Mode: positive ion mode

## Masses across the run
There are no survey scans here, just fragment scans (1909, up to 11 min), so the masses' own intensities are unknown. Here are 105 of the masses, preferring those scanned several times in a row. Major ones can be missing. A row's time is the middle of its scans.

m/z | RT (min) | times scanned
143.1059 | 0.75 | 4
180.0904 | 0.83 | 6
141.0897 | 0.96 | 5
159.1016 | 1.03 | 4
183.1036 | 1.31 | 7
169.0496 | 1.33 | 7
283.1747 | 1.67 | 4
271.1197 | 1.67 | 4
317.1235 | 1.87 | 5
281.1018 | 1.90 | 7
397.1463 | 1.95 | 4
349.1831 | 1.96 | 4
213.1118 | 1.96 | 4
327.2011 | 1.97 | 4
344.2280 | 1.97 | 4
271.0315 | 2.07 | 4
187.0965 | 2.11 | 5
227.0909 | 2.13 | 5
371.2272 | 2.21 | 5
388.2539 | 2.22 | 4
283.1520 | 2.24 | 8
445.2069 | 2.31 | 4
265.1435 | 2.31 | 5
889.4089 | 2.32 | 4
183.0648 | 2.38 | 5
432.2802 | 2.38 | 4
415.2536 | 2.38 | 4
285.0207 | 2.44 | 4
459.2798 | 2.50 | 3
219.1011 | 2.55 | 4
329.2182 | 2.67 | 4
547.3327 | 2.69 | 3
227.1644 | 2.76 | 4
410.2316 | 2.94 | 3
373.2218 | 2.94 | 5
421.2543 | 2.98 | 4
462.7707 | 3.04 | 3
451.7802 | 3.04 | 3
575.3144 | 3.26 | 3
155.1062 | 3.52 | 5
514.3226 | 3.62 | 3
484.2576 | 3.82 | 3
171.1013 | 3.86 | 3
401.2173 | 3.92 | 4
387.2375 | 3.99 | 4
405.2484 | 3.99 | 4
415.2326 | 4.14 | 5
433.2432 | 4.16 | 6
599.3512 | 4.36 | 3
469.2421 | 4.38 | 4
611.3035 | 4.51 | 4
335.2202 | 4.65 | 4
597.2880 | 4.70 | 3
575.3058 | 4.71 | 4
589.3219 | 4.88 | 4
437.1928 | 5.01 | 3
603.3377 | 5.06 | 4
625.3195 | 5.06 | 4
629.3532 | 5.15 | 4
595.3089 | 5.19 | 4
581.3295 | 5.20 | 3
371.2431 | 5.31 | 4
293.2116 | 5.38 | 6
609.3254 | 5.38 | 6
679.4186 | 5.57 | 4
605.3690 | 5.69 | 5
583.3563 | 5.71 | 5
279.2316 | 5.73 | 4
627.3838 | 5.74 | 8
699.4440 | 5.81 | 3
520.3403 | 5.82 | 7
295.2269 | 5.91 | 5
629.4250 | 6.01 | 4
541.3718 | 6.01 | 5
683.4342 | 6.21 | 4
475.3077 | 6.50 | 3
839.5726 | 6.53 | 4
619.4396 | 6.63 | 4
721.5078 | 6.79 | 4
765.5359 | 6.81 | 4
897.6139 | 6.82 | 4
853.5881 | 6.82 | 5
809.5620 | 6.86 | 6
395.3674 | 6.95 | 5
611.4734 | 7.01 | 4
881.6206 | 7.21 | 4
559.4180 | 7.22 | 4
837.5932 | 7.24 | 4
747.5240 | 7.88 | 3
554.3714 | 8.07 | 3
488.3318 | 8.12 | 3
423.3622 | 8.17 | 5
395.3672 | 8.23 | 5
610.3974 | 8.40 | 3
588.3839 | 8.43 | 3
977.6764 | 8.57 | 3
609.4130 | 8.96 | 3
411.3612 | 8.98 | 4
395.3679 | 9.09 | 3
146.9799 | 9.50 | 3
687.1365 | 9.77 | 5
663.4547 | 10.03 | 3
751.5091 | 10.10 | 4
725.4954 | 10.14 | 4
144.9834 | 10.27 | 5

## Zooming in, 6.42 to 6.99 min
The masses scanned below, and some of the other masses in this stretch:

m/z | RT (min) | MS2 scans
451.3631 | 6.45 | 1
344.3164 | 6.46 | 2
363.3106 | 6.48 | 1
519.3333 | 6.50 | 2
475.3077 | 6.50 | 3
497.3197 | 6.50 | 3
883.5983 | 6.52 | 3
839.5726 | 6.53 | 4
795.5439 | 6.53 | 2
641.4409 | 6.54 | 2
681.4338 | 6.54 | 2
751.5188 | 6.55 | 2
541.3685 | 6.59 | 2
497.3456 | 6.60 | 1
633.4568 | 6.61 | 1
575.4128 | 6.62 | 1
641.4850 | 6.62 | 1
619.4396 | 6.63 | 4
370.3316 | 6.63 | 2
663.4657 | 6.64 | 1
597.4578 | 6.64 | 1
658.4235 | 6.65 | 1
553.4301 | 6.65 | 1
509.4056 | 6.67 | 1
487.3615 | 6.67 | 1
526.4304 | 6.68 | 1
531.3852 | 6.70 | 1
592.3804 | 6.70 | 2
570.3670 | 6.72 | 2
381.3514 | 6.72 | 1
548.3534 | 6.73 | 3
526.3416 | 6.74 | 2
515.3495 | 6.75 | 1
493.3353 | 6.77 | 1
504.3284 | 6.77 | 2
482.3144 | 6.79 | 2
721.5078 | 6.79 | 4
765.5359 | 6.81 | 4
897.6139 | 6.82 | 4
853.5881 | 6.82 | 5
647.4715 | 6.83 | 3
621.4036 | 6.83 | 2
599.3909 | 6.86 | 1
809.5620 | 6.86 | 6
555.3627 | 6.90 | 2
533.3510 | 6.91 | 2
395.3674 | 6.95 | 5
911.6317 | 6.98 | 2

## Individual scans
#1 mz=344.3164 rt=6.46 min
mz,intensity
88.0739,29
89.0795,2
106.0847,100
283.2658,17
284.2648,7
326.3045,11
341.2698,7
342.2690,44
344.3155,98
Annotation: Composition C20H42NO3+; not identified further. A better scan would help confirm this. Much of the strong signal is not assigned to this ion.

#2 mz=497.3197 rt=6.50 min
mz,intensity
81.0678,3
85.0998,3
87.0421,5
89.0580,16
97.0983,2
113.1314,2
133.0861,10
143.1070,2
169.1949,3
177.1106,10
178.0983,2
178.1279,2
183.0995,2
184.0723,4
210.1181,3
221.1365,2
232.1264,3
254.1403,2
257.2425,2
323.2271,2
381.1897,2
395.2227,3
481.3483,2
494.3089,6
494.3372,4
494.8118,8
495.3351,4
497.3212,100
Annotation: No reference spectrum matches. Formula: undetermined. Small ions: 169.1949 C12H25+, 143.1070 C8H15O2+, 133.0861 C6H13O3+. Commonly read as 133.0861 (polyethylene glycol unit), though other structures fit.

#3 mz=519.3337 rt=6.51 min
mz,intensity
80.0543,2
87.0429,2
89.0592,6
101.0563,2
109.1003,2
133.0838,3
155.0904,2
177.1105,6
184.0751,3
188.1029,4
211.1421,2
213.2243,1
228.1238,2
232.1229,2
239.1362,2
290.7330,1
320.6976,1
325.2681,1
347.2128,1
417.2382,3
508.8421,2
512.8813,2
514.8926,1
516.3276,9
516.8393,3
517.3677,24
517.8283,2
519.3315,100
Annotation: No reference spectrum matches. Formula: undetermined. Small ions: 109.1003 C8H13+, 89.0592 C4H9O2+. Commonly read as 89.0592 (polyethylene glycol unit), though other structures fit.

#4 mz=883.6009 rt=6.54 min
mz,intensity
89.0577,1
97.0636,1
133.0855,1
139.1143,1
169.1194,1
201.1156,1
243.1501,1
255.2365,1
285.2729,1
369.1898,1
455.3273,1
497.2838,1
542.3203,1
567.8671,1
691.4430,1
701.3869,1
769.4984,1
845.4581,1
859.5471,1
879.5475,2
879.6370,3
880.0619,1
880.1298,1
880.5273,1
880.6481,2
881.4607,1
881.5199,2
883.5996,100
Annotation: Tentative composition C54H84NaO8+. This ion alone may not settle the call.

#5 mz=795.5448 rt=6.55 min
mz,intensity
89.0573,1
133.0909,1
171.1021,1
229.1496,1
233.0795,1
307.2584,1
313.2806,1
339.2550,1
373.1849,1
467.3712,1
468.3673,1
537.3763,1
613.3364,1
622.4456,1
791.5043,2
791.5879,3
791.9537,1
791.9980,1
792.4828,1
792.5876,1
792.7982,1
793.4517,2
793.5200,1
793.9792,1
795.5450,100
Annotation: Tentative composition C39H80NaO14+. This ion alone may not settle the call.

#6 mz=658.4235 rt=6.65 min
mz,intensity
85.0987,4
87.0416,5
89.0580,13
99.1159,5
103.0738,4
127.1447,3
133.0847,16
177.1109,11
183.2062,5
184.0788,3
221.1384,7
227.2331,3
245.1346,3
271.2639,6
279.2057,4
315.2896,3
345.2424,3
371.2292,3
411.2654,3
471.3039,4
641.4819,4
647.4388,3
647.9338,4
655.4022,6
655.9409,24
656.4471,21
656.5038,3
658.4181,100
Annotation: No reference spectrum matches. Formula: undetermined. Small ions: 99.1159 C7H15+.

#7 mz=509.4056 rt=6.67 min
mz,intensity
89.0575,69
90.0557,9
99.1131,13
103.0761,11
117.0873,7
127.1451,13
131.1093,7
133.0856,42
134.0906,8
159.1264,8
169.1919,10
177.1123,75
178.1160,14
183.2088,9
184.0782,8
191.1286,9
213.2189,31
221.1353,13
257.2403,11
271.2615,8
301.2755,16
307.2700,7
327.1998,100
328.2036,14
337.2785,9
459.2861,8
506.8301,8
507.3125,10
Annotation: Tentative composition C27H57O8+. Likely class: Organooxygen compounds.
Candidates for C27H56O8 [M+H]+, with the chance of each: CCCCCCCCCCCCOCC(C)OCCOCCOCCOCCOCCOCCO, p=0.04; CCCCCCCCCCCCCOCCOCCOCCOCCOCCOCCOCCO, p=0.04; CCCCCCCOCCOCCOCCOCCOCCOCCOCCOCCCCCC, p=0.03; something else, p=0.89
Fragment ions: 327.1998 C14H31O8+ loss of C13H26; 271.2615 C17H35O2+; 103.0761 C5H11O2+

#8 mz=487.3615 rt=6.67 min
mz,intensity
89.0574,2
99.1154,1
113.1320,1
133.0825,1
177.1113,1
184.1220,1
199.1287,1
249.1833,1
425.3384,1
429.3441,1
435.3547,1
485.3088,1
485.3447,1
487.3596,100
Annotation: Tentative composition C25H52NaO7+. A better scan would help confirm this.

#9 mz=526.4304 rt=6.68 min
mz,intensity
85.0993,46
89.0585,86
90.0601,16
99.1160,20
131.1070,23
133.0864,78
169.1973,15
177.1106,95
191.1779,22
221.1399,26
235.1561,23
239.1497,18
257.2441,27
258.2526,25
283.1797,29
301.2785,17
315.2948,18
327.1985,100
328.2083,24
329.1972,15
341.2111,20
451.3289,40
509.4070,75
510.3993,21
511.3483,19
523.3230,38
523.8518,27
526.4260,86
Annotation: Tentative composition C27H60NO8+. This ion alone may not settle the call.

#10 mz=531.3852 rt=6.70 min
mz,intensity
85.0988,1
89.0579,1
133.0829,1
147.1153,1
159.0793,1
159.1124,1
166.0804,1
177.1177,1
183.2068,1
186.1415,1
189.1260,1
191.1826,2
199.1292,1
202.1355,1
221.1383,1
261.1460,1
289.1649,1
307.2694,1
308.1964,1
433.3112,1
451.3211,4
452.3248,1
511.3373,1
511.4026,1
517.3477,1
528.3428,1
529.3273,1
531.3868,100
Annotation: Tentative composition C27H56NaO8+. A better scan would help confirm this.

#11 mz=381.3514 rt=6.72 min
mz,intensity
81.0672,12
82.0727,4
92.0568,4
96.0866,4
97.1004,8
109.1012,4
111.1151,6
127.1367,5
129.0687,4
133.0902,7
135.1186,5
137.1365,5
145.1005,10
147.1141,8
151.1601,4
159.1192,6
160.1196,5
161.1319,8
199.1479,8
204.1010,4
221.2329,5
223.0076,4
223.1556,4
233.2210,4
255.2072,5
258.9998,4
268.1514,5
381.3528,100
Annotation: Tentative composition C28H45+.

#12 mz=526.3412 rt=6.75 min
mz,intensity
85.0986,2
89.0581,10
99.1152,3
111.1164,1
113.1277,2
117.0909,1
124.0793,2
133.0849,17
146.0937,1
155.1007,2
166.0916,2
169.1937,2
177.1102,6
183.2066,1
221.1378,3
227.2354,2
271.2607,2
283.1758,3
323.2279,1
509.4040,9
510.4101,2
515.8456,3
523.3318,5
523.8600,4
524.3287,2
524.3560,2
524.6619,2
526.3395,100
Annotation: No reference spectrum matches. Formula: undetermined. Small ions: 117.0909 C6H13O2+, 111.1164 C8H15+.

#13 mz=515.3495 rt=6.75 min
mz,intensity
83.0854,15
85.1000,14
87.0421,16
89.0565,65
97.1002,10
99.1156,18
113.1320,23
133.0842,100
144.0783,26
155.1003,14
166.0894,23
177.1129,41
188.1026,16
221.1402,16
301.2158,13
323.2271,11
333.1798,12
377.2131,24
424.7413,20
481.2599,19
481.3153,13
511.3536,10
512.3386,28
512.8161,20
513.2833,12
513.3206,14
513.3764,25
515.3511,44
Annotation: Tentative composition C28H52O6P+. A better scan would help confirm this. Much of the strong signal is not assigned to this ion.

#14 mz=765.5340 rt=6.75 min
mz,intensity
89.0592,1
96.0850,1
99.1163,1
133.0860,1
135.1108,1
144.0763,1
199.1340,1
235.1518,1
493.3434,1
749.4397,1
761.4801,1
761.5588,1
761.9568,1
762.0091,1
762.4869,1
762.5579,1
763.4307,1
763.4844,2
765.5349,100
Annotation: Tentative composition C38H78NaO13+. This ion alone may not settle the call.

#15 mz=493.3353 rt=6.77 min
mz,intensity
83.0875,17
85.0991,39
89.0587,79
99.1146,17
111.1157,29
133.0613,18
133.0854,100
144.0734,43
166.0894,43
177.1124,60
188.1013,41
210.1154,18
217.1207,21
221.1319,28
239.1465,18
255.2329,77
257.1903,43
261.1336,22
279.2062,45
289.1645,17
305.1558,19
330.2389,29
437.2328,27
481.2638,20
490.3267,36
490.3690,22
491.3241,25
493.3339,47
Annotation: Tentative composition C25H49O9+. A better scan would help confirm this.

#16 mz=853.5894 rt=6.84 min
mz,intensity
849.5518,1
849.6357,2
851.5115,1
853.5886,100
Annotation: Tentative composition C42H86NaO15+. This ion alone may not settle the call.

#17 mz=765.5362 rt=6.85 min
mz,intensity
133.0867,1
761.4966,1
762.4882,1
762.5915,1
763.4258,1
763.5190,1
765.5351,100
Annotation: Tentative composition C38H78NaO13+. This ion alone may not settle the call.

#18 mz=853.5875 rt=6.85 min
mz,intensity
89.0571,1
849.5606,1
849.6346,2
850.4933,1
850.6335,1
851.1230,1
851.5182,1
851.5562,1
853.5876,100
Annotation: Tentative composition C42H86NaO15+. This ion alone may not settle the call.

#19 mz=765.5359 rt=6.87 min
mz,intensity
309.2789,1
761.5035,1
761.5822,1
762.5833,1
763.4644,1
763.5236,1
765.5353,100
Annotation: Tentative composition C38H78NaO13+. This ion alone may not settle the call.

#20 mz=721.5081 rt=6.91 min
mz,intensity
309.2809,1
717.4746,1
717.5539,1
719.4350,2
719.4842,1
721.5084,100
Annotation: Tentative composition C36H74NaO12+. This ion alone may not settle the call.

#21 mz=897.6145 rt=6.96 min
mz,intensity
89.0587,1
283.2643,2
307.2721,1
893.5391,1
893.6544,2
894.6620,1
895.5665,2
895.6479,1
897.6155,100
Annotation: Tentative composition C44H90NaO16+. This ion alone may not settle the call.

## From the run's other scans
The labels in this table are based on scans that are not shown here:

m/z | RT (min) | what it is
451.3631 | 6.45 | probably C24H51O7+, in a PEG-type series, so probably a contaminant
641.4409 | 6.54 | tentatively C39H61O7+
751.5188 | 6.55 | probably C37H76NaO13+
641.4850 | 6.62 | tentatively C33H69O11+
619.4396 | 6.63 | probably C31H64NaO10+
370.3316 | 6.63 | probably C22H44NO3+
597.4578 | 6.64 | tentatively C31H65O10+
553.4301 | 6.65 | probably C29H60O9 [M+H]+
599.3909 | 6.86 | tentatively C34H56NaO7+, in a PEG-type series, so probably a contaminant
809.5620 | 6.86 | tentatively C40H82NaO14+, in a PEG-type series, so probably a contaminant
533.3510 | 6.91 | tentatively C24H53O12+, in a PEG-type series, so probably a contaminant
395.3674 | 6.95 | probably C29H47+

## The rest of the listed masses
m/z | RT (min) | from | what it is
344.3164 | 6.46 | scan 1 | probably C20H42NO3+ (the spectrum may be mixed)
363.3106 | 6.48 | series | probably a PEG-type polymer or detergent, one of a series 44.026 Da apart in neutral mass
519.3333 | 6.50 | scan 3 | unknown
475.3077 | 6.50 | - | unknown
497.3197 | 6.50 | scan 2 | unknown
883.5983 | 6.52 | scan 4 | tentatively C54H84NaO8+
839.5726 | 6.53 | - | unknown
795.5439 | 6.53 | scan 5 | tentatively C39H80NaO14+
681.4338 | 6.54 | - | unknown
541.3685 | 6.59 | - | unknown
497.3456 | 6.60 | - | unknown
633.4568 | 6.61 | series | probably a PEG-type polymer or detergent, one of a series 44.026 Da apart in neutral mass
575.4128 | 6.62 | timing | probably [M+Na]+ of the molecule that gives 553.4301 (C29H60O9)
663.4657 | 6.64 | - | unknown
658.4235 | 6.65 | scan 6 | unknown
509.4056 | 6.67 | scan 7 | tentatively C27H57O8+
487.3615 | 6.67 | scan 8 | tentatively C25H52NaO7+
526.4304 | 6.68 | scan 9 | tentatively C27H60NO8+
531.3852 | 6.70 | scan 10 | tentatively C27H56NaO8+
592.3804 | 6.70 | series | probably a PEG-type polymer or detergent, one of a series 44.026 Da apart in neutral mass
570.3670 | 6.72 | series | probably a PEG-type polymer or detergent, one of a series 44.026 Da apart in neutral mass
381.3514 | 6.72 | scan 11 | tentatively C28H45+
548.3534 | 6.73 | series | probably a PEG-type polymer or detergent, one of a series 44.026 Da apart in neutral mass
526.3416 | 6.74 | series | probably a PEG-type polymer or detergent, one of a series 44.026 Da apart in neutral mass
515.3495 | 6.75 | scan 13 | tentatively C28H52O6P+ (the spectrum may be mixed)
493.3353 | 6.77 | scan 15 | tentatively C25H49O9+
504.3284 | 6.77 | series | probably a PEG-type polymer or detergent, one of a series 44.026 Da apart in neutral mass
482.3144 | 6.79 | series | probably a PEG-type polymer or detergent, one of a series 44.026 Da apart in neutral mass
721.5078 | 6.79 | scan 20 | tentatively C36H74NaO12+, in a PEG-type series, so probably a contaminant
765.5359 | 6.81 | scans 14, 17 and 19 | tentatively C38H78NaO13+, in a PEG-type series, so probably a contaminant
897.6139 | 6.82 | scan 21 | tentatively C44H90NaO16+, in a PEG-type series, so probably a contaminant
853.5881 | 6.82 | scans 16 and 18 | tentatively C42H86NaO15+, in a PEG-type series, so probably a contaminant
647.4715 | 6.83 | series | probably a PEG-type polymer or detergent, one of a series 44.026 Da apart in neutral mass
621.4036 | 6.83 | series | probably a PEG-type polymer or detergent, one of a series 44.026 Da apart in neutral mass
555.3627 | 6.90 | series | probably a PEG-type polymer or detergent, one of a series 44.026 Da apart in neutral mass
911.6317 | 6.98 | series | probably a PEG-type polymer or detergent, one of a series 44.026 Da apart in neutral mass

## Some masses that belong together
- At 6.65 min, 2 masses probably come from one molecule, C29H60O9: 553.4301 [M+H]+ and 575.4128 [M+Na]+.